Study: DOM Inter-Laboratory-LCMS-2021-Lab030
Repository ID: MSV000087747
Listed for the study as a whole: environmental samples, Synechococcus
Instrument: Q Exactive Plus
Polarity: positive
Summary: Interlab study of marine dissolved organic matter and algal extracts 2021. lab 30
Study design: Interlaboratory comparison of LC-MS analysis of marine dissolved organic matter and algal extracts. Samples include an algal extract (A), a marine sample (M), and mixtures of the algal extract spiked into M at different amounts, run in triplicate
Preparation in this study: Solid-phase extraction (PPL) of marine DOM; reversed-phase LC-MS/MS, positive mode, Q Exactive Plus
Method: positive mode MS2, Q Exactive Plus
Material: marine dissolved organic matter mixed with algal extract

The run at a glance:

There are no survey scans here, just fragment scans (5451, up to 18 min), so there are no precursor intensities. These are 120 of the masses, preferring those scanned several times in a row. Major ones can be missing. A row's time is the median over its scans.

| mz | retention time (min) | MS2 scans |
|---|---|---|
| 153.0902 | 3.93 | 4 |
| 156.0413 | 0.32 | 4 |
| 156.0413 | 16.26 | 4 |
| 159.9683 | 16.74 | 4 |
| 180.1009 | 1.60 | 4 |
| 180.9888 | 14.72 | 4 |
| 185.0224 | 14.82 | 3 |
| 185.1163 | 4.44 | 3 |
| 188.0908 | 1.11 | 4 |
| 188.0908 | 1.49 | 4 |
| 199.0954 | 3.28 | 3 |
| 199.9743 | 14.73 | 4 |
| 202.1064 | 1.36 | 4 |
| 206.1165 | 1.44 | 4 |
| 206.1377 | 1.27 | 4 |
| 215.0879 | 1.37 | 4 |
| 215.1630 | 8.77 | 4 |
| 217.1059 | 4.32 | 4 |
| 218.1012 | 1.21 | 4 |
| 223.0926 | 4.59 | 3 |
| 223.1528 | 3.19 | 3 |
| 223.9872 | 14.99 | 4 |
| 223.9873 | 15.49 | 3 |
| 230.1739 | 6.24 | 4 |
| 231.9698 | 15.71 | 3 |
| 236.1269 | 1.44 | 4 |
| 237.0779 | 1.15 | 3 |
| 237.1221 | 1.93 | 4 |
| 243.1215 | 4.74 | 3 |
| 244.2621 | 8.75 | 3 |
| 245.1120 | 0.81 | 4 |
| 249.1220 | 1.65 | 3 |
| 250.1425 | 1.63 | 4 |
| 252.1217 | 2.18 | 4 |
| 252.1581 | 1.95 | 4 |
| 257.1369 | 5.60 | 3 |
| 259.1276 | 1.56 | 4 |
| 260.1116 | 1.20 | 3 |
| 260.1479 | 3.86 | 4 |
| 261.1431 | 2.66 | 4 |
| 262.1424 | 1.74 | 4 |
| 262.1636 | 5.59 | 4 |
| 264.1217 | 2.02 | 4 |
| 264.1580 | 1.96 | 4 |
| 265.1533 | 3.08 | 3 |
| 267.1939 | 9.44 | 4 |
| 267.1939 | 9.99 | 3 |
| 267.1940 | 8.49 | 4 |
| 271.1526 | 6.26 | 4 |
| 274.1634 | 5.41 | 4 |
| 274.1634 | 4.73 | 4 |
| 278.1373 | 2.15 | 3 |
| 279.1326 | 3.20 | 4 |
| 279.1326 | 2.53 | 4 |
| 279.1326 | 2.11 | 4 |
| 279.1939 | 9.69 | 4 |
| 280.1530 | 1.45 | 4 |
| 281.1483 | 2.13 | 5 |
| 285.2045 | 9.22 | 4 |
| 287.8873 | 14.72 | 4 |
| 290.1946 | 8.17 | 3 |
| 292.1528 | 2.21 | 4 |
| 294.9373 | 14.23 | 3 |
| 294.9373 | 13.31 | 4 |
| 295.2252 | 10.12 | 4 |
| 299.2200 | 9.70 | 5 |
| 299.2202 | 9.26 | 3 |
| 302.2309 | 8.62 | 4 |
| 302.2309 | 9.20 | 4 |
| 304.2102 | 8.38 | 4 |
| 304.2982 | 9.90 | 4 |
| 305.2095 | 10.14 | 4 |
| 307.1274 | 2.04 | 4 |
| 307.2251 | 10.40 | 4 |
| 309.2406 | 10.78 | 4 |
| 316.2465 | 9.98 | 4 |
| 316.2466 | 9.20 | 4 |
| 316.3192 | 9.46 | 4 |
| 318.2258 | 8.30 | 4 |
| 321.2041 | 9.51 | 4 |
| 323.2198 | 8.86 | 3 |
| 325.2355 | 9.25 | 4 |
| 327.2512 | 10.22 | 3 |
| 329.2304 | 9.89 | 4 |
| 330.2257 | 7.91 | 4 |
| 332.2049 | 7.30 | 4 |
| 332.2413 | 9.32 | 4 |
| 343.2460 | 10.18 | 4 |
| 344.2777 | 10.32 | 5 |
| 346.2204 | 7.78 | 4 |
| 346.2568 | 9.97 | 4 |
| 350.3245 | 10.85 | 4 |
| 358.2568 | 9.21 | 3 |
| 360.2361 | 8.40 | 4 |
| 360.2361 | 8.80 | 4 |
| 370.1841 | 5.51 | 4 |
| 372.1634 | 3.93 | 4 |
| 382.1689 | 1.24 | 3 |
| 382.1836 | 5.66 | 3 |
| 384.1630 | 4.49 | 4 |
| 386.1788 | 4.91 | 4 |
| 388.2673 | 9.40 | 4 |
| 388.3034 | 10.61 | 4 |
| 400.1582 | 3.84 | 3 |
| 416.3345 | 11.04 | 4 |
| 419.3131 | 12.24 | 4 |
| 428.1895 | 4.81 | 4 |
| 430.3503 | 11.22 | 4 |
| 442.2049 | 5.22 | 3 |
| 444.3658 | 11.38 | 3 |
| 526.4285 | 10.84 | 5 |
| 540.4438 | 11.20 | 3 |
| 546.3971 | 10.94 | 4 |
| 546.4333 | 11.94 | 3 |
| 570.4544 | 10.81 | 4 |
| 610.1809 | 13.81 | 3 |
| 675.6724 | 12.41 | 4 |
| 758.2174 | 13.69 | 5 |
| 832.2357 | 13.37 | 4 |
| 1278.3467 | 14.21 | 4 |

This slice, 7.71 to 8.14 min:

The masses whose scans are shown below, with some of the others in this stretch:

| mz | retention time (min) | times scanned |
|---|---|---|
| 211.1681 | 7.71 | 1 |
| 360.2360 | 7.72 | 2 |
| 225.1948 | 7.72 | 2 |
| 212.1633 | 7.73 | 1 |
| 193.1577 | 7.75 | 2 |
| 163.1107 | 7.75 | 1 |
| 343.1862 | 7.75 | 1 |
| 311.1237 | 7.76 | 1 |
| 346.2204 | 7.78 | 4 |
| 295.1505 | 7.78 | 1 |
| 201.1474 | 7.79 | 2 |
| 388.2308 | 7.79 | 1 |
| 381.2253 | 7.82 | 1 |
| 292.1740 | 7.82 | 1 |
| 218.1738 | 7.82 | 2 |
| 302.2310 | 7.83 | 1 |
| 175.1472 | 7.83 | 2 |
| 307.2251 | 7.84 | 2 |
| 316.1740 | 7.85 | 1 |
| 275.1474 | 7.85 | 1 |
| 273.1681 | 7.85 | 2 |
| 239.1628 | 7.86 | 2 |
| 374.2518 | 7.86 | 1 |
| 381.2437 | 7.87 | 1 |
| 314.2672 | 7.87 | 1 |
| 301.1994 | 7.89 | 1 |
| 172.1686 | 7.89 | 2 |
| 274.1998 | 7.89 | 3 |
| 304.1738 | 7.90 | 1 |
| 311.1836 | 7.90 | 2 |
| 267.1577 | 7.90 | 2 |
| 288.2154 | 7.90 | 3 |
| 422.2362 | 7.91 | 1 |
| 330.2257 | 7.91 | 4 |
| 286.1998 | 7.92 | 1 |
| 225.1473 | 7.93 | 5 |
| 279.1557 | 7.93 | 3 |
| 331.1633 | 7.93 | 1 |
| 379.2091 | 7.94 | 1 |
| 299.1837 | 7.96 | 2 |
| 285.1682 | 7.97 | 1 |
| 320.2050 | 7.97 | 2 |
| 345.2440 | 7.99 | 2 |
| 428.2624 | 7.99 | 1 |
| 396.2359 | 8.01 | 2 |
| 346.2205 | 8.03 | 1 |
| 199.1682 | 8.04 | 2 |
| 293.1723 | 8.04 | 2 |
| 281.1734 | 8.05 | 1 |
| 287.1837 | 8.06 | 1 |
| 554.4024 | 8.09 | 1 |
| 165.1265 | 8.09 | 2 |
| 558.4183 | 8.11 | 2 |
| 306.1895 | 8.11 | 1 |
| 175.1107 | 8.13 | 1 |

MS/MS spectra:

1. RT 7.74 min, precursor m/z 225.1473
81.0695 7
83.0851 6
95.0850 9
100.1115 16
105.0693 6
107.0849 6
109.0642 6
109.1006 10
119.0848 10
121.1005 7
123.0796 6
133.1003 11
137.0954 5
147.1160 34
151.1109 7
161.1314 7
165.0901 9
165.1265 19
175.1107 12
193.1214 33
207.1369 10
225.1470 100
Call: C13H21O3+; most likely C13H20O3 as [M+H]+. No structure assigned. Confidence 0.75.
Annotated peaks:
- 225.1470 precursor
- 207.1369 C13H19O2+ loss of H2O
- 193.1214 C12H17O2+ loss of CH4O
- 175.1107 C12H15O+
- 165.1265 C11H17O+ loss of C2H4O2
- 165.0901 C10H13O2+ loss of C3H8O
- 161.1314 C12H17+ loss of CH2O2 + H2O
- 151.1109 C10H15O+ loss of C3H6O2
- 147.1160 C11H15+ loss of C2H6O3
- 137.0954 C9H13O+ loss of C4H8O2
- 133.1003 C10H13+ loss of C3H8O3
- 123.0796 C8H11O+
- 119.0848 C9H11+
- 109.1006 C8H13+
- 109.0642 C7H9O+
- 107.0849 C8H11+
- 105.0693 C8H9+
- 95.0850 C7H11+
- 83.0851 C6H11+
- 81.0695 C6H9+

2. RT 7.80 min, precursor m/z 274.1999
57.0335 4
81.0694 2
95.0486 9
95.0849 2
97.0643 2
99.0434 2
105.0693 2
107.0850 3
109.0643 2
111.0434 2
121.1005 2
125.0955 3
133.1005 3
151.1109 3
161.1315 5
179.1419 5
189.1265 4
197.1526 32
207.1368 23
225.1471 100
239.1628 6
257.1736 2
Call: Composition C14H28NO4+; not identified further. Confidence 1.00.
Annotated peaks:
- 239.1628 C14H23O3+ loss of H2O + NH3
- 225.1471 C13H21O3+
- 207.1368 C13H19O2+
- 197.1526 C12H21O2+ loss of C2H7NO2
- 179.1419 C12H19O+
- 161.1315 C12H17+
- 95.0486 C6H7O+
- 57.0335 C3H5O+

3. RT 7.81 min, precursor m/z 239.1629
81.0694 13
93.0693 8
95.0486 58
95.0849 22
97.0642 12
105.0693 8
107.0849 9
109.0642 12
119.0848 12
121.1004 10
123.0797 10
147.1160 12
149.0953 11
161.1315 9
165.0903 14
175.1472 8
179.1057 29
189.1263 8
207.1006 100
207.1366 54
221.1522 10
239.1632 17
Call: C14H23O3+; most likely C14H22O3 as [M+H]+. No structure assigned. Confidence 0.87.
Annotated peaks:
- 239.1632 precursor
- 221.1522 C14H21O2+ loss of H2O
- 207.1366 C13H19O2+ loss of CH4O
- 189.1263 C13H17O+
- 179.1057 C11H15O2+ loss of C3H8O
- 175.1472 C13H19+ loss of CH2O2 + H2O
- 165.0903 C10H13O2+ loss of C4H10O
- 161.1315 C12H17+ loss of C2H6O3
- 149.0953 C10H13O+ loss of C4H10O2
- 147.1160 C11H15+ loss of C3H8O3
- 123.0797 C8H11O+
- 119.0848 C9H11+
- 109.0642 C7H9O+
- 107.0849 C8H11+
- 105.0693 C8H9+
- 97.0642 C6H9O+
- 95.0849 C7H11+
- 95.0486 C6H7O+
- 93.0693 C7H9+
- 81.0694 C6H9+

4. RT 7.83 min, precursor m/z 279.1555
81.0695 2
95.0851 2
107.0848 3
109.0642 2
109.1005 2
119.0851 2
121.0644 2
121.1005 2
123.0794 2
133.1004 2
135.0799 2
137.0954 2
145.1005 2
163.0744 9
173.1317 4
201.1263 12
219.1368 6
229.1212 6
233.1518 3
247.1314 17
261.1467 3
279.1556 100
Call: Composition C14H24NaO4+; not identified further. Another ion of the same compound would help confirm this. Confidence 0.98.
Annotated peaks:
- 279.1556 precursor
- 219.1368 C14H19O2+
- 201.1263 C14H17O+
- 173.1317 C13H17+
- 145.1005 C11H13+
- 137.0954 C9H13O+
- 135.0799 C9H11O+
- 133.1004 C10H13+
- 123.0794 C8H11O+
- 121.0644 C8H9O+
- 119.0851 C9H11+
- 109.1005 C8H13+
- 109.0642 C7H9O+
- 107.0848 C8H11+
- 95.0851 C7H11+
- 81.0695 C6H9+

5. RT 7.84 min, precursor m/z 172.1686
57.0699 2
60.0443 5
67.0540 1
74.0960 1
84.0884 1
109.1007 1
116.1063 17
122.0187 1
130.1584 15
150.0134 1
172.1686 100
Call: [M+H]+ of C10H21NO, probably N,N-Dibutylacetamide, CCCCN(CCCC)C(C)=O. Confidence 0.71.
Annotated peaks:
- 172.1686 precursor
- 130.1584 C8H20N+ loss of C2H2O
- 116.1063 C6H14NO+ (*N(CCCC)C(C)=O)
- 109.1007 C8H13+
- 74.0960 C4H12N+ loss of C6H10O
- 60.0443 C2H6NO+
- 57.0699 C4H9+ (*CCCC)
Ranked candidates for C10H21NO [M+H]+:
- N,N-Dibutylacetamide, CCCCN(CCCC)C(C)=O (71%)
- not listed (29%)

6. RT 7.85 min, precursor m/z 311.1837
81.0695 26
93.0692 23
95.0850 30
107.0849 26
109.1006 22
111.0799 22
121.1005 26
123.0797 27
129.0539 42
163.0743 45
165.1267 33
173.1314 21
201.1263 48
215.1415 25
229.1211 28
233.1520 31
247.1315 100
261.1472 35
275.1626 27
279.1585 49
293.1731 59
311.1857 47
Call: C17H27O5+; most likely C17H26O5 as [M+H]+. No structure assigned. Confidence 0.86.
Annotated peaks:
- 311.1857 precursor
- 293.1731 C17H25O4+ loss of H2O
- 279.1585 C16H23O4+ loss of CH4O
- 275.1626 C17H23O3+ loss of 2 H2O
- 261.1472 C16H21O3+
- 247.1315 C15H19O3+
- 233.1520 C15H21O2+ loss of C2H6O3
- 229.1211 C15H17O2+
- 215.1415 C15H19O+
- 201.1263 C14H17O+
- 173.1314 C13H17+
- 165.1267 C11H17O+
- 163.0743 C10H11O2+
- 129.0539 C6H9O3+
- 123.0797 C8H11O+
- 111.0799 C7H11O+
- 109.1006 C8H13+
- 107.0849 C8H11+
- 95.0850 C7H11+
- 93.0692 C7H9+
- 81.0695 C6H9+

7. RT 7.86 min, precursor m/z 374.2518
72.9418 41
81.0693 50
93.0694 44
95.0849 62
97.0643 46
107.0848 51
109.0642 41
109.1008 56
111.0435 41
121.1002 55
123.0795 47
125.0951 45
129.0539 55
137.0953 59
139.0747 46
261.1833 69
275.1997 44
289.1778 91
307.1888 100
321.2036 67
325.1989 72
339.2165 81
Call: C19H36NO6+; most likely C19H32O6 as [M+NH4]+. No structure assigned. Confidence 0.99.
Annotated peaks:
- 325.1989 C18H29O5+
- 321.2036 C19H29O4+ loss of 2 H2O + NH3
- 307.1888 C18H27O4+
- 289.1778 C18H25O3+
- 275.1997 C18H27O2+
- 261.1833 C17H25O2+
- 139.0747 C8H11O2+
- 137.0953 C9H13O+
- 129.0539 C6H9O3+
- 125.0951 C8H13O+
- 123.0795 C8H11O+
- 111.0435 C6H7O2+
- 109.1008 C8H13+
- 109.0642 C7H9O+
- 107.0848 C8H11+
- 97.0643 C6H9O+
- 95.0849 C7H11+
- 93.0694 C7H9+
- 81.0693 C6H9+

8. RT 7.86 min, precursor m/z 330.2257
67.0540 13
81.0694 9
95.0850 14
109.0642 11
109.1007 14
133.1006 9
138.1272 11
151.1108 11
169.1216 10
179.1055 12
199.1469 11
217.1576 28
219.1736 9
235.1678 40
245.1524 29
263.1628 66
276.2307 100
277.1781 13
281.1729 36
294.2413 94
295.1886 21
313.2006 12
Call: C17H32NO5+; most likely C17H28O5 as [M+NH4]+. No structure assigned. Confidence 0.95.
Annotated peaks:
- 295.1886 C17H27O4+ loss of H2O + NH3
- 281.1729 C16H25O4+
- 277.1781 C17H25O3+ loss of 2 H2O + NH3
- 263.1628 C16H23O3+
- 245.1524 C16H21O2+
- 235.1678 C15H23O2+
- 219.1736 C15H23O+
- 217.1576 C15H21O+
- 199.1469 C15H19+
- 179.1055 C11H15O2+
- 169.1216 C10H17O2+
- 151.1108 C10H15O+
- 133.1006 C10H13+
- 109.1007 C8H13+
- 109.0642 C7H9O+
- 95.0850 C7H11+
- 81.0694 C6H9+
- 67.0540 C5H7+

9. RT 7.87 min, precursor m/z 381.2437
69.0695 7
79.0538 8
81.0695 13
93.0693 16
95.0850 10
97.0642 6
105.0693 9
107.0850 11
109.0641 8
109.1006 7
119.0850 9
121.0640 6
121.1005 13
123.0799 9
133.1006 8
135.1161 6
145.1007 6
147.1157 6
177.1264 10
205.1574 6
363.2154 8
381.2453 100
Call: Small ions: 147.1157 C11H15+, 145.1007 C11H13+, 135.1161 C10H15+, 133.1006 C10H13+, 123.0799 C8H11O+, 121.0640 C8H9O+, 119.0850 C9H11+, 109.1006 C8H13+, 109.0641 C7H9O+, 107.0850 C8H11+, 105.0693 C8H9+, 97.0642 C6H9O+, 95.0850 C7H11+, 93.0693 C7H9+, 81.0695 C6H9+, 79.0538 C6H7+, 69.0695 C5H9+. Ranked ion formulas (unconfirmed): C22H37O3S+ 0.42.

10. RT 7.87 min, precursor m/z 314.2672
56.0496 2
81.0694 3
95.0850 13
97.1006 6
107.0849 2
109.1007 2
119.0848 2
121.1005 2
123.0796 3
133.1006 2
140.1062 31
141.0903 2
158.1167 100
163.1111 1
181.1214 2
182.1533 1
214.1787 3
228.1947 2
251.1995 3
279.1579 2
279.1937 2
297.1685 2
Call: Composition C18H36NO3+; not identified further. Confidence 1.00.
Annotated peaks:
- 158.1167 C8H16NO2+
- 140.1062 C8H14NO+
- 97.1006 C7H13+
- 95.0850 C7H11+

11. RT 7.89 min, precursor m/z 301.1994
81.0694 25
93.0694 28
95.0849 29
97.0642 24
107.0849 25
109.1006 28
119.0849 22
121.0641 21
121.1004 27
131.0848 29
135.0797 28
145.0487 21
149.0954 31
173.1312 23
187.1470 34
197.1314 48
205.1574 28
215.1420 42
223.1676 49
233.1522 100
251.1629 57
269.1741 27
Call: C16H29O5+; most likely C16H28O5 as [M+H]+. No structure assigned. Confidence 0.85.
Annotated peaks:
- 269.1741 C15H25O4+ loss of CH4O
- 251.1629 C15H23O3+
- 233.1522 C15H21O2+
- 223.1676 C14H23O2+ loss of C2H6O3
- 215.1420 C15H19O+
- 205.1574 C14H21O+
- 197.1314 C15H17+
- 187.1470 C14H19+
- 173.1312 C13H17+
- 149.0954 C10H13O+
- 145.0487 C6H9O4+
- 135.0797 C9H11O+
- 131.0848 C10H11+
- 121.0641 C8H9O+
- 119.0849 C9H11+
- 109.1006 C8H13+
- 107.0849 C8H11+
- 97.0642 C6H9O+
- 95.0849 C7H11+
- 93.0694 C7H9+
- 81.0694 C6H9+

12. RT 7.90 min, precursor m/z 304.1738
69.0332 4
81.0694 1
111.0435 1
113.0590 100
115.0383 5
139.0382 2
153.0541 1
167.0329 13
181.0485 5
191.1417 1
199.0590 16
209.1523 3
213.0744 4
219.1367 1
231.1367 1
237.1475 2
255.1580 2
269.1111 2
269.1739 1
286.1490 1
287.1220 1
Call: [M+NH4]+ of C14H22O6; best candidate, uncertain: C=C(C)C(=O)OCCOCCOCCOC(=O)C(=C)C. Confidence 0.55.
Annotated peaks:
- 167.0329 C8H7O4+
- 115.0383 C5H7O3+
- 113.0590 C6H9O2+
Ranked candidates for C14H22O6 [M+NH4]+:
- C=C(C)C(=O)OCCOCCOCCOC(=O)C(=C)C (55%)
- 8-[2-(2-methylprop-2-enoyloxy)ethoxy]-8-oxooctanoic acid, C=C(C)C(=O)OCCOC(=O)CCCCCCC(=O)O (3%)
- not listed (42%)

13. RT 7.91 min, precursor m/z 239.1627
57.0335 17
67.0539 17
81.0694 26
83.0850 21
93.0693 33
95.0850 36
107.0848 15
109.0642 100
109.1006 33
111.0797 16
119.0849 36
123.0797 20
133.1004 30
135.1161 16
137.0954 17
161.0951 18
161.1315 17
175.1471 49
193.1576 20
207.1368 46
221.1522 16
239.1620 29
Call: Composition C14H23O3+; not identified further. Confidence 1.00.
Annotated peaks:
- 239.1620 precursor
- 221.1522 C14H21O2+ loss of H2O
- 207.1368 C13H19O2+ loss of CH4O
- 193.1576 C13H21O+ loss of CH2O2
- 175.1471 C13H19+ loss of CH2O2 + H2O
- 161.1315 C12H17+ loss of C2H6O3
- 161.0951 C11H13O+
- 137.0954 C9H13O+
- 135.1161 C10H15+
- 133.1004 C10H13+
- 123.0797 C8H11O+
- 119.0849 C9H11+
- 111.0797 C7H11O+
- 109.1006 C8H13+
- 109.0642 C7H9O+
- 107.0848 C8H11+
- 95.0850 C7H11+
- 93.0693 C7H9+
- 83.0850 C6H11+
- 81.0694 C6H9+
- 67.0539 C5H7+
- 57.0335 C3H5O+

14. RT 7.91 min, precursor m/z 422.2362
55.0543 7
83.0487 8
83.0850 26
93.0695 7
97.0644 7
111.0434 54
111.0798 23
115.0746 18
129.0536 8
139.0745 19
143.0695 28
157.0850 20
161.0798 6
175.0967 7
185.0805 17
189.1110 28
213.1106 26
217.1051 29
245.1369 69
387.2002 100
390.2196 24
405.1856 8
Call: C19H36NO9+; most likely C19H32O9 as [M+NH4]+. No structure assigned. Confidence 0.99.
Annotated peaks:
- 387.2002 C19H31O8+ loss of H2O + NH3
- 245.1369 C12H21O5+
- 217.1051 C10H17O5+
- 213.1106 C11H17O4+
- 189.1110 C9H17O4+
- 185.0805 C9H13O4+
- 161.0798 C7H13O4+
- 157.0850 C8H13O3+
- 143.0695 C7H11O3+
- 139.0745 C8H11O2+
- 129.0536 C6H9O3+
- 115.0746 C6H11O2+
- 111.0798 C7H11O+
- 111.0434 C6H7O2+
- 97.0644 C6H9O+
- 93.0695 C7H9+
- 83.0850 C6H11+
- 83.0487 C5H7O+
- 55.0543 C4H7+

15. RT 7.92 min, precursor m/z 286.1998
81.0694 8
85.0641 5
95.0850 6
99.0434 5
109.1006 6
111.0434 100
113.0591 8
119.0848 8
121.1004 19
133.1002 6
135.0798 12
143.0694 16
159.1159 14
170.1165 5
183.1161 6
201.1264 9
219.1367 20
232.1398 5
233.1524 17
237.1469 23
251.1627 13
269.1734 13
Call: Composition C15H28NO4+; not identified further. Confidence 1.00.
Annotated peaks:
- 269.1734 C15H25O4+ loss of NH3
- 251.1627 C15H23O3+ loss of H2O + NH3
- 237.1469 C14H21O3+
- 233.1524 C15H21O2+ loss of 2 H2O + NH3
- 219.1367 C14H19O2+
- 201.1264 C14H17O+
- 183.1161 C14H15+
- 170.1165 C9H16NO2+
- 159.1159 C12H15+
- 143.0694 C7H11O3+
- 135.0798 C9H11O+
- 133.1002 C10H13+
- 119.0848 C9H11+
- 113.0591 C6H9O2+
- 111.0434 C6H7O2+
- 109.1006 C8H13+
- 99.0434 C5H7O2+
- 95.0850 C7H11+
- 85.0641 C5H9O+
- 81.0694 C6H9+

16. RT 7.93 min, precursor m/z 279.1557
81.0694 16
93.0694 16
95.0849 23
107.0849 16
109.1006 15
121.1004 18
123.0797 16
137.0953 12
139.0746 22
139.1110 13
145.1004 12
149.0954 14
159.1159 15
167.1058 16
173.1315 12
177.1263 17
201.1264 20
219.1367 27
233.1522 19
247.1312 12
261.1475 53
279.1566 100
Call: Ion formula probably C14H24NaO4+. Another ion of the same compound would help confirm this. Confidence 0.89.
Annotated peaks:
- 279.1566 precursor
- 219.1367 C14H19O2+
- 201.1264 C14H17O+
- 177.1263 C12H17O+
- 173.1315 C13H17+
- 167.1058 C10H15O2+
- 159.1159 C12H15+
- 149.0954 C10H13O+
- 145.1004 C11H13+
- 139.1110 C9H15O+
- 139.0746 C8H11O2+
- 137.0953 C9H13O+
- 123.0797 C8H11O+
- 109.1006 C8H13+
- 107.0849 C8H11+
- 95.0849 C7H11+
- 93.0694 C7H9+
- 81.0694 C6H9+

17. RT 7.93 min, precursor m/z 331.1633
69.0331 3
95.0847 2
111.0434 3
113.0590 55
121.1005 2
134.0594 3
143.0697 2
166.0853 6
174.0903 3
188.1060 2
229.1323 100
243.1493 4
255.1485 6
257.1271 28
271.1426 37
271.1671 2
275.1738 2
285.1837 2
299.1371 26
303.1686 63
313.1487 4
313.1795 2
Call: C18H23N2O4+; most likely C18H22N2O4 as [M+H]+. No structure assigned. Confidence 0.85.
Annotated peaks:
- 303.1686 C17H23N2O3+ loss of CO
- 299.1371 C17H19N2O3+ loss of CH4O
- 271.1426 C16H19N2O2+ loss of C2H4O2
- 257.1271 C15H17N2O2+ loss of C3H6O2
- 255.1485 C16H19N2O+ loss of C2H4O3
- 229.1323 C14H17N2O+
- 166.0853 C9H12NO2+
- 113.0590 C6H9O2+

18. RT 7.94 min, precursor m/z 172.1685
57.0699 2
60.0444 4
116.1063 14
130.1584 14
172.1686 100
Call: [M+H]+ of C10H21NO, probably N,N-Dibutylacetamide, CCCCN(CCCC)C(C)=O. Confidence 0.71.
Annotated peaks:
- 172.1686 precursor
- 130.1584 C8H20N+ loss of C2H2O
- 116.1063 C6H14NO+ (*N(CCCC)C(C)=O)
- 60.0444 C2H6NO+
- 57.0699 C4H9+ (*CCCC)
Ranked candidates for C10H21NO [M+H]+:
- N,N-Dibutylacetamide, CCCCN(CCCC)C(C)=O (71%)
- not listed (29%)

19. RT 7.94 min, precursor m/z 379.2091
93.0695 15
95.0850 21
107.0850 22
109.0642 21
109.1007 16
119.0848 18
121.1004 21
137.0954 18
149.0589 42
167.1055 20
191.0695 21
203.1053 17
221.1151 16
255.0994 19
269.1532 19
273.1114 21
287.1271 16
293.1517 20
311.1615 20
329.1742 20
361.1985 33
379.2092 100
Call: C21H31O6+; most likely C21H30O6 as [M+H]+. No structure assigned. Confidence 0.84.
Annotated peaks:
- 379.2092 precursor
- 361.1985 C21H29O5+ loss of H2O
- 311.1615 C20H23O3+
- 293.1517 C20H21O2+
- 221.1151 C13H17O3+
- 203.1053 C13H15O2+
- 191.0695 C11H11O3+
- 167.1055 C10H15O2+
- 149.0589 C9H9O2+
- 137.0954 C9H13O+
- 119.0848 C9H11+
- 109.1007 C8H13+
- 109.0642 C7H9O+
- 107.0850 C8H11+
- 95.0850 C7H11+
- 93.0695 C7H9+

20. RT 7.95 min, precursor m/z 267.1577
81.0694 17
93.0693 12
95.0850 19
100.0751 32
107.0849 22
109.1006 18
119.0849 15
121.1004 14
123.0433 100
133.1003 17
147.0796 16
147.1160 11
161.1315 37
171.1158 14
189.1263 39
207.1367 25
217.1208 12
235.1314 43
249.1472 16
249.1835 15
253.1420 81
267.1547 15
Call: C15H23O4+; most likely C15H22O4 as [M+H]+. No structure assigned. Confidence 0.87.
Annotated peaks:
- 267.1547 precursor
- 253.1420 C14H21O4+ loss of CH2
- 249.1472 C15H21O3+ loss of H2O
- 235.1314 C14H19O3+ loss of CH4O
- 217.1208 C14H17O2+
- 207.1367 C13H19O2+ loss of C2H4O2
- 189.1263 C13H17O+ loss of C2H6O3
- 171.1158 C13H15+
- 161.1315 C12H17+
- 147.1160 C11H15+
- 147.0796 C10H11O+
- 133.1003 C10H13+
- 123.0433 C7H7O2+
- 119.0849 C9H11+
- 109.1006 C8H13+
- 107.0849 C8H11+
- 95.0850 C7H11+
- 93.0693 C7H9+
- 81.0694 C6H9+

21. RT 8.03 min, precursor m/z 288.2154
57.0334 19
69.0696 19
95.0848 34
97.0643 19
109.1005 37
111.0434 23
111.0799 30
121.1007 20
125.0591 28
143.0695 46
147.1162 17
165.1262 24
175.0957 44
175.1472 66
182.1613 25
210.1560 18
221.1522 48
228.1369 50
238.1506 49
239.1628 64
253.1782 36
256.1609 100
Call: C15H30NO4+; most likely C15H26O4 as [M+NH4]+. No structure assigned. Confidence 0.97.
Annotated peaks:
- 253.1782 C15H25O3+ loss of H2O + NH3
- 239.1628 C14H23O3+
- 221.1522 C14H21O2+
- 175.1472 C13H19+
- 175.0957 C8H15O4+
- 147.1162 C11H15+
- 143.0695 C7H11O3+
- 125.0591 C7H9O2+
- 111.0799 C7H11O+
- 111.0434 C6H7O2+
- 109.1005 C8H13+
- 97.0643 C6H9O+
- 95.0848 C7H11+
- 69.0696 C5H9+
- 57.0334 C3H5O+

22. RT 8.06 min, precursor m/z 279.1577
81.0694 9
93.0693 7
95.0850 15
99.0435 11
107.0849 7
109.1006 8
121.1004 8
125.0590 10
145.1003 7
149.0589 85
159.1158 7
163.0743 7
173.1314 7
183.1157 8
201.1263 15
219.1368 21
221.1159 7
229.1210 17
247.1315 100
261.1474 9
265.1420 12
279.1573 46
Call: Composition C16H23O4+; not identified further. Confidence 1.00.
Annotated peaks:
- 279.1573 precursor
- 265.1420 C15H21O4+ loss of CH2
- 261.1474 C16H21O3+ loss of H2O
- 247.1315 C15H19O3+ loss of CH4O
- 229.1210 C15H17O2+
- 221.1159 C13H17O3+ loss of C3H6O
- 219.1368 C14H19O2+ loss of C2H4O2
- 201.1263 C14H17O+ loss of C2H6O3
- 183.1157 C14H15+
- 173.1314 C13H17+
- 163.0743 C10H11O2+
- 159.1158 C12H15+
- 149.0589 C9H9O2+
- 145.1003 C11H13+
- 125.0590 C7H9O2+
- 109.1006 C8H13+
- 107.0849 C8H11+
- 99.0435 C5H7O2+
- 95.0850 C7H11+
- 93.0693 C7H9+
- 81.0694 C6H9+

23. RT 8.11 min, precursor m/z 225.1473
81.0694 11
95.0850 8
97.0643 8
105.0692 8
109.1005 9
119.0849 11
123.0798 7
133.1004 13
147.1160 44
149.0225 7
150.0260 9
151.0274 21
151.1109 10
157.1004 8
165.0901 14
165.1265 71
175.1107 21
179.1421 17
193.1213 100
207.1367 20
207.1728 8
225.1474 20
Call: Composition C13H21O3+; not identified further. Confidence 1.00.
Annotated peaks:
- 225.1474 precursor
- 207.1367 C13H19O2+ loss of H2O
- 193.1213 C12H17O2+ loss of CH4O
- 179.1421 C12H19O+ loss of CH2O2
- 175.1107 C12H15O+
- 165.1265 C11H17O+ loss of C2H4O2
- 165.0901 C10H13O2+ loss of C3H8O
- 157.1004 C12H13+
- 151.1109 C10H15O+ loss of C3H6O2
- 147.1160 C11H15+ loss of C2H6O3
- 133.1004 C10H13+ loss of C3H8O3
- 123.0798 C8H11O+
- 119.0849 C9H11+
- 109.1005 C8H13+
- 105.0692 C8H9+
- 97.0643 C6H9O+
- 95.0850 C7H11+
- 81.0694 C6H9+

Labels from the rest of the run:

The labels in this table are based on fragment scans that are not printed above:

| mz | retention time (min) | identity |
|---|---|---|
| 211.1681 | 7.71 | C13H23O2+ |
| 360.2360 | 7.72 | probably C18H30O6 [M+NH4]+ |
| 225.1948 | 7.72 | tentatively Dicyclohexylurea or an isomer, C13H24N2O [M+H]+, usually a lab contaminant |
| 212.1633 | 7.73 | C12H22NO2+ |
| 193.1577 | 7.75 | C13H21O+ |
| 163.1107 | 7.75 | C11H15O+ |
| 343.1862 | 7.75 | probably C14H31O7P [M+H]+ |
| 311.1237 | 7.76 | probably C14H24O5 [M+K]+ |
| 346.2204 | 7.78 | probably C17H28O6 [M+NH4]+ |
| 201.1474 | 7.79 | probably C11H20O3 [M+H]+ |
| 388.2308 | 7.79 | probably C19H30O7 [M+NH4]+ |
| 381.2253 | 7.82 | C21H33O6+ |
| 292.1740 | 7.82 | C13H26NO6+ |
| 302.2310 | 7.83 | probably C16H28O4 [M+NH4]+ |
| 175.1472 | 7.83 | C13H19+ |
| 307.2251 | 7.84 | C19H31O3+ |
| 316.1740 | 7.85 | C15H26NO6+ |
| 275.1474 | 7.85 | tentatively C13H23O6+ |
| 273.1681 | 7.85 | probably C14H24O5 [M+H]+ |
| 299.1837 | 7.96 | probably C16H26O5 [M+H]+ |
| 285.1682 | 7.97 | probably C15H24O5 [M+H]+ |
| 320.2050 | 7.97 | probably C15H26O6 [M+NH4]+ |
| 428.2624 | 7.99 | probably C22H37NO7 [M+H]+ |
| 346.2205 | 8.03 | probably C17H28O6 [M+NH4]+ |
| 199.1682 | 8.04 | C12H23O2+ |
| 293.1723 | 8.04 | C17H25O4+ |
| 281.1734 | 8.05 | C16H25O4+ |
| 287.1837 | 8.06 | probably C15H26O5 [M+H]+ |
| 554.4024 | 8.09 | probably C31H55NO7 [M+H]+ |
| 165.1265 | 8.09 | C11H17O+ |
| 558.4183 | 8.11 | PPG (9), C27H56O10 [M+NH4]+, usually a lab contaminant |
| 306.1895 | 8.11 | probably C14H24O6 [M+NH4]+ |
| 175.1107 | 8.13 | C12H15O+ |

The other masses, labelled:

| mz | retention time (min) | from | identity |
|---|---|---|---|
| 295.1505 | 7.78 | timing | probably [M+Na]+ of the molecule that gives 273.1681 (C14H24O5) |
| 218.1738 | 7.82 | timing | probably [M+NH4]+ of the molecule that gives 201.1474 (C11H20O3) |
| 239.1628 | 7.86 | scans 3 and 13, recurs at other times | probably C14H22O3 [M+H]+ (perhaps background, or a peak's tail) |
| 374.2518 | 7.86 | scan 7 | probably C19H32O6 [M+NH4]+ |
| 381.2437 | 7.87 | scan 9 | not assigned |
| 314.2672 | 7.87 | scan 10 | C18H36NO3+ |
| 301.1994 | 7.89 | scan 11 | probably C16H28O5 [M+H]+ |
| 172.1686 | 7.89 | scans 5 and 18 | likely N,N-Dibutylacetamide, C10H21NO [M+H]+, usually a lab contaminant |
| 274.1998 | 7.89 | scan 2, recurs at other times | C14H28NO4+ (perhaps background, or a peak's tail) |
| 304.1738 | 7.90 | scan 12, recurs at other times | tentatively C=C(C)C(=O)OCCOCCOCCOC(=O)C(=C)C, C14H22O6 [M+NH4]+, usually a lab contaminant (perhaps background, or a peak's tail) |
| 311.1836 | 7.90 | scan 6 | probably C17H26O5 [M+H]+ |
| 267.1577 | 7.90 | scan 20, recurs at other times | probably C15H22O4 [M+H]+ (perhaps background, or a peak's tail) |
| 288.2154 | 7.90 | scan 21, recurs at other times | probably C15H26O4 [M+NH4]+ (perhaps background, or a peak's tail) |
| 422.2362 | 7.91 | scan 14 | probably C19H32O9 [M+NH4]+ |
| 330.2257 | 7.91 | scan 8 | probably C17H28O5 [M+NH4]+ |
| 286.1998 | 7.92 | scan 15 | C15H28NO4+ |
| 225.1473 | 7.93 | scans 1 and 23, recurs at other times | probably C13H20O3 [M+H]+ (perhaps background, or a peak's tail) |
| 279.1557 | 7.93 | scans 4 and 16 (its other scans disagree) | probably C14H24NaO4+ |
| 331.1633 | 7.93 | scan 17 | probably C18H22N2O4 [M+H]+ |
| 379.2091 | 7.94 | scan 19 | probably C21H30O6 [M+H]+ |
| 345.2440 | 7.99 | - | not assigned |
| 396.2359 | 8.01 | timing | probably [M+NH4]+ of the molecule that gives 379.2091 (C21H30O6) |

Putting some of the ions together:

- At 7.79 min, 2 masses probably come from one molecule, C11H20O3: 201.1474 [M+H]+ and 218.1738 [M+NH4]+.
- At 7.85 min, 2 masses probably come from one molecule, C14H24O5: 273.1681 [M+H]+ and 295.1505 [M+Na]+.
- At 7.94 min, 2 masses probably come from one molecule, C21H30O6: 379.2091 [M+H]+ and 396.2359 [M+NH4]+.